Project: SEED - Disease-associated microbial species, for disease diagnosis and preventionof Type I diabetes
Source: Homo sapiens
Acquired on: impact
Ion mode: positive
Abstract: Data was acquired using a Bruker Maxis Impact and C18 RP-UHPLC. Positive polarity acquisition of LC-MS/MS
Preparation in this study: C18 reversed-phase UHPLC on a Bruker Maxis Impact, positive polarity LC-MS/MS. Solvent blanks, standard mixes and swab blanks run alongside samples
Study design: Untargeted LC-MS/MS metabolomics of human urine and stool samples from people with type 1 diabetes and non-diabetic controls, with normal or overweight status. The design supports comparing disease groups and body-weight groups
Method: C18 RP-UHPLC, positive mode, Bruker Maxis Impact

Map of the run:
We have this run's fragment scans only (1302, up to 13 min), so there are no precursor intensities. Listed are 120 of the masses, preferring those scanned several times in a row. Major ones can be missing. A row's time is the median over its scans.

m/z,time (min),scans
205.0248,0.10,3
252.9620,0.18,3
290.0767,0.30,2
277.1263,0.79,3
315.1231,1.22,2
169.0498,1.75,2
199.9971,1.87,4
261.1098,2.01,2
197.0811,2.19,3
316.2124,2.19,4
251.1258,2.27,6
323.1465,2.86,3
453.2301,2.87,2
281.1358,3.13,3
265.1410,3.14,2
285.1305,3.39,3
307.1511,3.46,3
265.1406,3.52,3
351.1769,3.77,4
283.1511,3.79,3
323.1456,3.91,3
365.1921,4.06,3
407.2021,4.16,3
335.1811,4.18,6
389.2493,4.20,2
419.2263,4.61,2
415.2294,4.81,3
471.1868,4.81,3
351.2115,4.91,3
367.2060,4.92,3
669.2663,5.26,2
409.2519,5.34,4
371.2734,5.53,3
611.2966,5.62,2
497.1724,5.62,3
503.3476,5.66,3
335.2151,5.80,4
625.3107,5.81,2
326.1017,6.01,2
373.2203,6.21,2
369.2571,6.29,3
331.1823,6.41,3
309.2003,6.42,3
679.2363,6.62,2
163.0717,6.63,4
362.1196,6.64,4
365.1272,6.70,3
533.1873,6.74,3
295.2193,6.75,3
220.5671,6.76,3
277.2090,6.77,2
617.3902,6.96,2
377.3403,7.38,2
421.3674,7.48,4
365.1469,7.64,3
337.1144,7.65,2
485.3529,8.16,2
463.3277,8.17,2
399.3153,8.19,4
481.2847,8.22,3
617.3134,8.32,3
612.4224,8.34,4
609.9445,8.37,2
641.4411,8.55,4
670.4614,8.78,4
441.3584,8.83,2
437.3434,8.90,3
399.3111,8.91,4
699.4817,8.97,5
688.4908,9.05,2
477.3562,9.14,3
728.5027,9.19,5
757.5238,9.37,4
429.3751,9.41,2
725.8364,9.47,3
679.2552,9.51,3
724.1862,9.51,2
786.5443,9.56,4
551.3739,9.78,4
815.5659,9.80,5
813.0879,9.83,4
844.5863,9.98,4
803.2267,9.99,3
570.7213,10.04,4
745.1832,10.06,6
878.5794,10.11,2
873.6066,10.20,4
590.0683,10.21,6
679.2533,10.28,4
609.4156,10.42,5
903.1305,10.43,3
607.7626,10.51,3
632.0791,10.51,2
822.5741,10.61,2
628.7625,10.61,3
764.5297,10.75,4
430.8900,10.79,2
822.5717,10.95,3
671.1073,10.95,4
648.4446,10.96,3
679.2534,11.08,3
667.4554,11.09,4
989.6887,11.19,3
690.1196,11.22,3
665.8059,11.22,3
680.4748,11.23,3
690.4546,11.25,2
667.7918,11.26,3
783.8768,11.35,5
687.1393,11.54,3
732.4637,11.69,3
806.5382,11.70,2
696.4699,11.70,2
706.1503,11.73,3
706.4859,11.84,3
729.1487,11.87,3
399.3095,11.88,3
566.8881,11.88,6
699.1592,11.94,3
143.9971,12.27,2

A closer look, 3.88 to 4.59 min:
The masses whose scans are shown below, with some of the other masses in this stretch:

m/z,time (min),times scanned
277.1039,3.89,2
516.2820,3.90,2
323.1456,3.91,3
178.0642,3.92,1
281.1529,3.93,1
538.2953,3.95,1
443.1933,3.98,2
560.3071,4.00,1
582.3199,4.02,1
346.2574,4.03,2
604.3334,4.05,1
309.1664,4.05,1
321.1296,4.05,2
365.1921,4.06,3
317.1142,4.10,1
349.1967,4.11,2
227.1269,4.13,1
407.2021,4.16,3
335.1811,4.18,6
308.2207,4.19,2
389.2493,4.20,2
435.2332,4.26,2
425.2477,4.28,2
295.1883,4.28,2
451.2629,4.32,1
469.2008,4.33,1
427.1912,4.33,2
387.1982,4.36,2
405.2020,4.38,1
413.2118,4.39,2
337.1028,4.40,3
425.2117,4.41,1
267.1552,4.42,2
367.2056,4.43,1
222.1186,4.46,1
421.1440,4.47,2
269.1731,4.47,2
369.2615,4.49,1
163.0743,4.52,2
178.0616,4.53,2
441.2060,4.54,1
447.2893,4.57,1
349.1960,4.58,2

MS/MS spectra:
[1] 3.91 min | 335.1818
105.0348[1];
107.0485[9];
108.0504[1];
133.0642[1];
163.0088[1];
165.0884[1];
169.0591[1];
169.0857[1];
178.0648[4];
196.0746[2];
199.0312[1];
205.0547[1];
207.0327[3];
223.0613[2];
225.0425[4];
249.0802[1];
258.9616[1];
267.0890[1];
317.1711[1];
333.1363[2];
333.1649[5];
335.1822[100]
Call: Ion formula probably C17H28NaO5+. Another ion of the same compound would help confirm this.

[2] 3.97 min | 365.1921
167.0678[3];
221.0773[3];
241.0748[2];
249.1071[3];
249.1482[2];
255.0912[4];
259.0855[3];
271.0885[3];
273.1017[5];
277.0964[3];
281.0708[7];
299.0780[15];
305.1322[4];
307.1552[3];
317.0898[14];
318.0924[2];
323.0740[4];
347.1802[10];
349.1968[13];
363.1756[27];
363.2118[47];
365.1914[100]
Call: Ion formula probably C16H33N2O3S2+. This scan alone may not settle the call.

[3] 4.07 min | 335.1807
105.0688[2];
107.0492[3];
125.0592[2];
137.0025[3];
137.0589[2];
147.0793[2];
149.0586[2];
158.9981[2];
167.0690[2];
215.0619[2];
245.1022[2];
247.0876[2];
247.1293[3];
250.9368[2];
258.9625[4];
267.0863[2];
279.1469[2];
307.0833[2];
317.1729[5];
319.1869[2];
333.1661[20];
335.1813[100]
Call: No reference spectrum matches. Formula candidates: C14H27N2O7+ 0.51. Top candidate: [M+H]+ of C14H26N2O7. Assuming C14H27N2O7+: assigned product ions: 317.1729 C14H25N2O6+, 279.1469 C12H23O7+, 247.1293 C10H19N2O5+, 245.1022 C11H17O6+, 167.0690 C9H11O3+, 149.0586 C9H9O2+, 147.0793 C10H11O+, 137.0589 C8H9O2+, 125.0592 C7H9O2+, 107.0492 C7H7O+, 105.0688 C8H9+. Losses from the precursor: H2O to 317.1729.

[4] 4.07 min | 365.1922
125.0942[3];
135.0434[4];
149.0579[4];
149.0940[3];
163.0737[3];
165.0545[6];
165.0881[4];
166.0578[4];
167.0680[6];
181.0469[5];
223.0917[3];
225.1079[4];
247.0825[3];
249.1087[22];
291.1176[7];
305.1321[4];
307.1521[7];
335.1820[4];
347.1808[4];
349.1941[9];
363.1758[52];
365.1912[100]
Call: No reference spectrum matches. Formula candidates: C15H29N2O8+ 0.61. Top candidate: [M+H]+ of C15H28N2O8. Assuming C15H29N2O8+: assigned product ions: 347.1808 C15H27N2O7+, 335.1820 C14H27N2O7+, 307.1521 C12H23N2O7+, 305.1321 C12H21N2O7+, 291.1176 C11H19N2O7+, 249.1087 C9H17N2O6+, 247.0825 C10H15O7+, 225.1079 C7H17N2O6+, 223.0917 C7H15N2O6+, 181.0469 C4H9N2O6+, 167.0680 C4H11N2O5+, 165.0881 C5H13N2O4+, 165.0545 C9H9O3+, 163.0737 C10H11O2+, 149.0940 C5H13N2O3+, 135.0434 C8H7O2+.

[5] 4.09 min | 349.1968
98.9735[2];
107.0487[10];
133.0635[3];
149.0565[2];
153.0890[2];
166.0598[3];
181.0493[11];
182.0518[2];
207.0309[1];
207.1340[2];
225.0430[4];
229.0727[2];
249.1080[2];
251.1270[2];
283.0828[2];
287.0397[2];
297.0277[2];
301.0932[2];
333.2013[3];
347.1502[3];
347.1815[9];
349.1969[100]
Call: Ion formula probably C15H29N2O7+. The call may need more than this one scan.
Peak formulas, by exact mass: 107.0487: C7H7O+; 133.0635: C9H9O+; 149.0565: C4H9N2O4+; 153.0890: C4H13N2O4+; 181.0493: C9H9O4+; 207.1340: C8H19N2O4+; 249.1080: C9H17N2O6+; 349.1969: precursor

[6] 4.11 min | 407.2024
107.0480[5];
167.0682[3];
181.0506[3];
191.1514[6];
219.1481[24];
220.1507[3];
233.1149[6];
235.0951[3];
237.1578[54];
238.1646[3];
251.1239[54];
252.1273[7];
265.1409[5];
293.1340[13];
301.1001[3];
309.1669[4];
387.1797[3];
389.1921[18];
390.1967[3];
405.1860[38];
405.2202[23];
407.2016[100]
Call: Ion formula C20H32NaO7+; adduct and structure open. This scan alone may not settle the call.

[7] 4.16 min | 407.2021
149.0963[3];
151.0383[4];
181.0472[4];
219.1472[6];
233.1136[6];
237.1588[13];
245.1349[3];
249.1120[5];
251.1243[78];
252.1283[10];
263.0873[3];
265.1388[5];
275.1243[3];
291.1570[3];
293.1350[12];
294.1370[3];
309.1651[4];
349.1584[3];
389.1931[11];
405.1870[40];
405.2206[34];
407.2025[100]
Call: Ion formula probably C20H32NaO7+.
Peak formulas, by exact mass: 181.0472: C7H10NaO4+; 233.1136: C12H18NaO3+; 251.1243: C12H20NaO4+; 265.1388: C13H22NaO4+; 293.1350: C14H22NaO5+; 309.1651: C15H26NaO5+ (C5H6O2 lost); 389.1931: C20H30NaO6+ (H2O lost); 407.2025: precursor

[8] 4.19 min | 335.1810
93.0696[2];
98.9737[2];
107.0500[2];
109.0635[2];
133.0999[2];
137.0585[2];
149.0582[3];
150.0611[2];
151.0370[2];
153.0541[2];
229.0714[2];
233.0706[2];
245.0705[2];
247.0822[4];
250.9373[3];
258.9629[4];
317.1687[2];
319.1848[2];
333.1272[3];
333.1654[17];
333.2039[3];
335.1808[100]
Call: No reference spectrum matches. Formula candidates: C14H27N2O7+ 0.42. Losses from the precursor: H2O to 317.1687.

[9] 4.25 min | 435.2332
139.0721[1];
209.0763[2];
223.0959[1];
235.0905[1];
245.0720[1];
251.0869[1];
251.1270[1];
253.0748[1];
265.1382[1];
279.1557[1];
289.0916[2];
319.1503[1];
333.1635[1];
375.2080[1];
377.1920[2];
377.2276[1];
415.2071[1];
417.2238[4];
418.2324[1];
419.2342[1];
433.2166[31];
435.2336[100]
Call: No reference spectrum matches. Formula candidates: C23H35N2O4S+ 0.22. Losses from the precursor: H2O to 417.2238.

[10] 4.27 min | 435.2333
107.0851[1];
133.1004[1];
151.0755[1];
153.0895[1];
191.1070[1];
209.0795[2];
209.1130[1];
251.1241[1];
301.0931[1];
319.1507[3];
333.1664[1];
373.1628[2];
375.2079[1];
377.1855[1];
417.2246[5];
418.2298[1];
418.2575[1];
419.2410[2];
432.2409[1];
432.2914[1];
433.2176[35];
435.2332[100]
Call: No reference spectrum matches. Formula candidates: C19H35N2O9+ 0.69. Top candidate: [M+H]+ of C19H34N2O9. Assuming C19H35N2O9+: fragments: 417.2246 C19H33N2O8+, 373.1628 C16H25N2O8+. Losses from the precursor: H2O to 417.2246.

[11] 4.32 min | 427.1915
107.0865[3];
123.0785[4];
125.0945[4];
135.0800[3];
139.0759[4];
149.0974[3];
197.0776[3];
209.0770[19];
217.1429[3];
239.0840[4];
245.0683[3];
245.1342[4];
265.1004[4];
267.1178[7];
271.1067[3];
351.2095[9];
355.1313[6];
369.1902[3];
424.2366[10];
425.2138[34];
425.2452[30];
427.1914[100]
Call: Ion formula probably C19H32NaO9+. Another ion of the same compound would help confirm this.

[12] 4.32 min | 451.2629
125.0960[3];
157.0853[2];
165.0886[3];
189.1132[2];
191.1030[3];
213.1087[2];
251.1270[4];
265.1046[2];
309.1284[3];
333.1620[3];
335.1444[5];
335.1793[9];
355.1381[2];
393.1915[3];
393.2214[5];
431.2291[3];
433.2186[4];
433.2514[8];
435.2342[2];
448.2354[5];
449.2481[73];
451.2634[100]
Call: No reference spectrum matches. Formula candidates: C20H39N2O9+ 0.25. Losses from the precursor: H2O to 433.2514.

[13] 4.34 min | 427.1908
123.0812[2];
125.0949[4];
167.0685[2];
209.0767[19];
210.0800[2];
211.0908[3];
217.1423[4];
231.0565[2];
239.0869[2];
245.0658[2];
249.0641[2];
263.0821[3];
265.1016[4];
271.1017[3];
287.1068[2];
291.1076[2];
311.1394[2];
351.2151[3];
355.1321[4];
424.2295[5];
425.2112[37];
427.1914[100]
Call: Ion formula probably C19H32NaO9+. Another ion of the same compound would help confirm this.

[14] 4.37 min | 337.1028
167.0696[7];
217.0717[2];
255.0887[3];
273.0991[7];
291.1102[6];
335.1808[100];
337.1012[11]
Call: Ion formula C18H18NaO5+; adduct and structure open. Another ion of the same compound would help confirm this. Some main peaks are unassigned, so the spectrum may be mixed.

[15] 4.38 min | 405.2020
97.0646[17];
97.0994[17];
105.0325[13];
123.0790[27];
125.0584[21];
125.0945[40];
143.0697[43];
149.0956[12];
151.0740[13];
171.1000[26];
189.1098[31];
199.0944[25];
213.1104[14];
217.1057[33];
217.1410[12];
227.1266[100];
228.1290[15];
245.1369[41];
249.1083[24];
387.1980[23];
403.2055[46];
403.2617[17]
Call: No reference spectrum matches. No formula scored well. Fragments with one fitting formula: 97.0994 C7H13+.

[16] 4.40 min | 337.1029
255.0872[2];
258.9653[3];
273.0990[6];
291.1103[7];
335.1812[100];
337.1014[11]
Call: Ion formula probably C18H18NaO5+. Another ion of the same compound would help confirm this. Some main peaks are unassigned, so the spectrum may be mixed.

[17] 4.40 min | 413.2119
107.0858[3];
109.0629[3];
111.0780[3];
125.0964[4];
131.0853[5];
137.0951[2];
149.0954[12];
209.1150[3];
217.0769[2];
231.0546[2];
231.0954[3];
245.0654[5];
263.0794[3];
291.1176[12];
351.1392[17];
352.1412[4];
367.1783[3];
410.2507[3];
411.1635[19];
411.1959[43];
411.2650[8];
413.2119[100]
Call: Ion formula probably C19H34NaO8+. Another ion of the same compound would help confirm this.

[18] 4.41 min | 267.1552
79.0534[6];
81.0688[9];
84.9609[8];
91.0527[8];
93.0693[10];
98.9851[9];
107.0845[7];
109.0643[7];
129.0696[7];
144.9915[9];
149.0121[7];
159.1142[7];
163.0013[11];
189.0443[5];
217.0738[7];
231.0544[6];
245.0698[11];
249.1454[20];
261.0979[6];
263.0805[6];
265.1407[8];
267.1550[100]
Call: Ion formula probably C13H24NaO4+. This scan alone may not settle the call.

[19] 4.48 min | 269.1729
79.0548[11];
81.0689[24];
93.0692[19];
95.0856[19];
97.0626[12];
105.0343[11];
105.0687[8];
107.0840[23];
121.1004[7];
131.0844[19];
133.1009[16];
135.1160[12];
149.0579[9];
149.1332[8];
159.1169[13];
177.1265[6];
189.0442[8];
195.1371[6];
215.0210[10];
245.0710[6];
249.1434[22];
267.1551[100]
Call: Ion formula probably C15H25O4+. This scan alone may not settle the call.
Peak formulas, by exact mass: 79.0548: C6H7+; 81.0689: C6H9+; 93.0692: C7H9+; 95.0856: C7H11+; 105.0343: C7H5O+; 105.0687: C8H9+; 107.0840: C8H11+; 121.1004: C9H13+; 131.0844: C10H11+; 133.1009: C10H13+; 135.1160: C10H15+; 149.1332: C11H17+; 159.1169: C12H15+; 177.1265: C12H17O+ (C3H8O3 lost); 195.1371: C12H19O2+ (C3H6O2 lost)

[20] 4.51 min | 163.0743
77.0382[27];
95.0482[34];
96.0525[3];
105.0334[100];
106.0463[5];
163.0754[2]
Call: Ion formula probably C10H11O2+. This scan alone may not settle the call.
Peak formulas, by exact mass: 77.0382: C6H5+ (C4H6O2 lost); 95.0482: C6H7O+ (C4H4O lost); 105.0334: C7H5O+ (C3H6O lost); 163.0754: precursor
Candidates, with the chance of each: 25% Benzoylacetone, CC(=O)CC(=O)c1ccccc1 as [M+H]+; 4% 2-hydroxypropyl benzoate, CC(O)COC(=O)c1ccccc1 as [M+H-H2O]+; 3% Allyl benzoate, C=CCOC(=O)c1ccccc1 as [M+H]+; 68% not listed

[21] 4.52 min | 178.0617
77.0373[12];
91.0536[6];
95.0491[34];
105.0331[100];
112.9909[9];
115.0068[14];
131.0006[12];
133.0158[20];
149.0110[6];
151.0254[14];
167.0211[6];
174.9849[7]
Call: Ion formula probably C8H8N3O2+.
Peak formulas, by exact mass: 77.0373: C6H5+; 91.0536: C7H7+ (CHN3O2 lost); 95.0491: C6H7O+ (C2HN3O lost); 105.0331: C7H5O+ (CH3N3O lost)
Candidates for C8H7N3O2 [M+H]+, with the chance of each: 17% azidomethyl benzoate, [N-]=[N+]=NCOC(=O)c1ccccc1; 5% N-carbamoyliminobenzamide, NC(=O)N=NC(=O)c1ccccc1; 78% not listed

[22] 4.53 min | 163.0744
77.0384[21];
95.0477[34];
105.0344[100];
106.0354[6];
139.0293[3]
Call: Ion formula probably C10H11O2+. This scan alone may not settle the call.
Peak formulas, by exact mass: 77.0384: C6H5+ (C4H6O2 lost); 95.0477: C6H7O+ (C4H4O lost); 105.0344: C7H5O+ (C3H6O lost)
Candidates, with the chance of each: 25% Benzoylacetone, CC(=O)CC(=O)c1ccccc1 as [M+H]+; 4% 2-hydroxypropyl benzoate, CC(O)COC(=O)c1ccccc1 as [M+H-H2O]+; 3% Allyl benzoate, C=CCOC(=O)c1ccccc1 as [M+H]+; 68% not listed

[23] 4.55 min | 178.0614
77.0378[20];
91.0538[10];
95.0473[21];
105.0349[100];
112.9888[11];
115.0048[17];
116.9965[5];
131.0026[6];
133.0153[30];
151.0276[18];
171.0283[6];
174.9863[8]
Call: Ion formula probably C8H8N3O2+.
Peak formulas, by exact mass: 77.0378: C6H5+; 91.0538: C7H7+ (CHN3O2 lost); 105.0349: C7H5O+ (CH3N3O lost)
Candidates for C8H7N3O2 [M+H]+, with the chance of each: 17% azidomethyl benzoate, [N-]=[N+]=NCOC(=O)c1ccccc1; 5% N-carbamoyliminobenzamide, NC(=O)N=NC(=O)c1ccccc1; 78% not listed

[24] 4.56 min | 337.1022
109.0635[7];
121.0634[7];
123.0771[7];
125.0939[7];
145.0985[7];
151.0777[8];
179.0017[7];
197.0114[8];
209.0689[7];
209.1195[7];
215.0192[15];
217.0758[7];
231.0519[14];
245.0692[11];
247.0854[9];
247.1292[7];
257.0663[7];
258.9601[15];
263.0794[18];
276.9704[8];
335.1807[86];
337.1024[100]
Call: Ion formula probably C18H18NaO5+. Another ion of the same compound would help confirm this.

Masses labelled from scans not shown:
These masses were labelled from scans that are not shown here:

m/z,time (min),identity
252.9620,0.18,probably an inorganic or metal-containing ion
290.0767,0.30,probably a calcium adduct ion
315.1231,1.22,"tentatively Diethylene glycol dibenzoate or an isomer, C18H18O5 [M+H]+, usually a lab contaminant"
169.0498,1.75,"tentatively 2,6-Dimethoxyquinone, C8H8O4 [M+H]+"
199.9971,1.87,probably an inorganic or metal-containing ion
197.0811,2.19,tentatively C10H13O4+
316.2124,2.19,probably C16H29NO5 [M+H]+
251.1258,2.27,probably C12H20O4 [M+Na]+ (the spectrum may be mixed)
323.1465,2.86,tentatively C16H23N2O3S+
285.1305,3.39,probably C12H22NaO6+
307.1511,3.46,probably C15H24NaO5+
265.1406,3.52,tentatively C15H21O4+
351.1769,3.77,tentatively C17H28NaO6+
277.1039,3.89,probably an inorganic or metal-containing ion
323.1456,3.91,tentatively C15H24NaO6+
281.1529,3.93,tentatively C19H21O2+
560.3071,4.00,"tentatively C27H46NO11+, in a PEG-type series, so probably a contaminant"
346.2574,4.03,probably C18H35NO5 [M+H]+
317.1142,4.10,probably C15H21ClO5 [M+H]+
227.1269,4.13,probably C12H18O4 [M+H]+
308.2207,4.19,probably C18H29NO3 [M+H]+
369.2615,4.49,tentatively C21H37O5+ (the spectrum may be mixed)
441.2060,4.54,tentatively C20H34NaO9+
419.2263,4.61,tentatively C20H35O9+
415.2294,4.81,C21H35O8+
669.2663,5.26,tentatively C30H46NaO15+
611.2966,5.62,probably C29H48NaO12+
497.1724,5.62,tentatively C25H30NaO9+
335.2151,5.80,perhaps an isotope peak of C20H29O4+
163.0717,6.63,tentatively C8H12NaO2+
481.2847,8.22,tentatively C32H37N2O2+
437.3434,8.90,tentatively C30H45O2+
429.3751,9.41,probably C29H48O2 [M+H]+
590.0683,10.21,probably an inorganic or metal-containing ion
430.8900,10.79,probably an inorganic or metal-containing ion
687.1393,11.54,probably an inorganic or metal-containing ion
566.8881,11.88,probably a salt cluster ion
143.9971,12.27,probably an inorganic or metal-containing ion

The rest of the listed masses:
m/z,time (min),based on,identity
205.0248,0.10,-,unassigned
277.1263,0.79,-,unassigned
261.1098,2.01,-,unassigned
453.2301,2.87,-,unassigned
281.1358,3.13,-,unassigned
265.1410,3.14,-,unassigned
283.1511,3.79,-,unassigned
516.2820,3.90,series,"probably a PEG-type polymer or detergent, in a series 44.026 Da apart in neutral mass"
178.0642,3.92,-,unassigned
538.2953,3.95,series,"probably a PEG-type polymer or detergent, in a series 44.026 Da apart in neutral mass"
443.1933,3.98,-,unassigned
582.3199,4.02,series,"probably a PEG-type polymer or detergent, in a series 44.026 Da apart in neutral mass"
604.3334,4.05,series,"probably a PEG-type polymer or detergent, in a series 44.026 Da apart in neutral mass"
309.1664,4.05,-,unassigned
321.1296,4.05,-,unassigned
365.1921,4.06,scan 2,tentatively C16H33N2O3S2+
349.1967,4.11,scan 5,tentatively C15H29N2O7+
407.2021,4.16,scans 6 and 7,probably C20H32NaO7+
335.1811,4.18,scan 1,tentatively C17H28NaO5+
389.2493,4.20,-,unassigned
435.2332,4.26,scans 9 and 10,unassigned
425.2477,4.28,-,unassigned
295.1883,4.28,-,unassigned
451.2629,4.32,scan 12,unassigned
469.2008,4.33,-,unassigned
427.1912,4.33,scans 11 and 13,tentatively C19H32NaO9+
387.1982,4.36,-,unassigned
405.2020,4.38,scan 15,unassigned
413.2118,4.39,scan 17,tentatively C19H34NaO8+
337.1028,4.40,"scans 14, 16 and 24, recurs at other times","probably C18H18NaO5+ (the spectrum may be mixed) (perhaps background, or a peak's tail)"
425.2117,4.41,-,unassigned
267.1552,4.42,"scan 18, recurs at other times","tentatively C13H24NaO4+ (perhaps background, or a peak's tail)"
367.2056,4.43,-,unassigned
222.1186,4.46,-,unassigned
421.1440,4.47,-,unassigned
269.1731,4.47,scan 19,tentatively C15H25O4+
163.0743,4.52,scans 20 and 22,tentatively C10H11O2+
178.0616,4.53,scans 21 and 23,tentatively C8H8N3O2+
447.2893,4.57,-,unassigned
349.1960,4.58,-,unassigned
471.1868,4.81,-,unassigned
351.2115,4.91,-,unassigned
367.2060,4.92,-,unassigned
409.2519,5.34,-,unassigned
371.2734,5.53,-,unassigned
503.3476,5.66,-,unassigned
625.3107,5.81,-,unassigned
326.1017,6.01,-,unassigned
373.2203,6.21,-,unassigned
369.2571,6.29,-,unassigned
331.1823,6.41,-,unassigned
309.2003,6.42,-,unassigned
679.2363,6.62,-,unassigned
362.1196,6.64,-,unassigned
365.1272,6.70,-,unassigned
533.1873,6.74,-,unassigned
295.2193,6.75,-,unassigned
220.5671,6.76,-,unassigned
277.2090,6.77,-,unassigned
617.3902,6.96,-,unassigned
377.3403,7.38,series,"probably a PEG-type polymer or detergent, in a series 44.026 Da apart in neutral mass"
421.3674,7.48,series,"probably a PEG-type polymer or detergent, in a series 44.026 Da apart in neutral mass"
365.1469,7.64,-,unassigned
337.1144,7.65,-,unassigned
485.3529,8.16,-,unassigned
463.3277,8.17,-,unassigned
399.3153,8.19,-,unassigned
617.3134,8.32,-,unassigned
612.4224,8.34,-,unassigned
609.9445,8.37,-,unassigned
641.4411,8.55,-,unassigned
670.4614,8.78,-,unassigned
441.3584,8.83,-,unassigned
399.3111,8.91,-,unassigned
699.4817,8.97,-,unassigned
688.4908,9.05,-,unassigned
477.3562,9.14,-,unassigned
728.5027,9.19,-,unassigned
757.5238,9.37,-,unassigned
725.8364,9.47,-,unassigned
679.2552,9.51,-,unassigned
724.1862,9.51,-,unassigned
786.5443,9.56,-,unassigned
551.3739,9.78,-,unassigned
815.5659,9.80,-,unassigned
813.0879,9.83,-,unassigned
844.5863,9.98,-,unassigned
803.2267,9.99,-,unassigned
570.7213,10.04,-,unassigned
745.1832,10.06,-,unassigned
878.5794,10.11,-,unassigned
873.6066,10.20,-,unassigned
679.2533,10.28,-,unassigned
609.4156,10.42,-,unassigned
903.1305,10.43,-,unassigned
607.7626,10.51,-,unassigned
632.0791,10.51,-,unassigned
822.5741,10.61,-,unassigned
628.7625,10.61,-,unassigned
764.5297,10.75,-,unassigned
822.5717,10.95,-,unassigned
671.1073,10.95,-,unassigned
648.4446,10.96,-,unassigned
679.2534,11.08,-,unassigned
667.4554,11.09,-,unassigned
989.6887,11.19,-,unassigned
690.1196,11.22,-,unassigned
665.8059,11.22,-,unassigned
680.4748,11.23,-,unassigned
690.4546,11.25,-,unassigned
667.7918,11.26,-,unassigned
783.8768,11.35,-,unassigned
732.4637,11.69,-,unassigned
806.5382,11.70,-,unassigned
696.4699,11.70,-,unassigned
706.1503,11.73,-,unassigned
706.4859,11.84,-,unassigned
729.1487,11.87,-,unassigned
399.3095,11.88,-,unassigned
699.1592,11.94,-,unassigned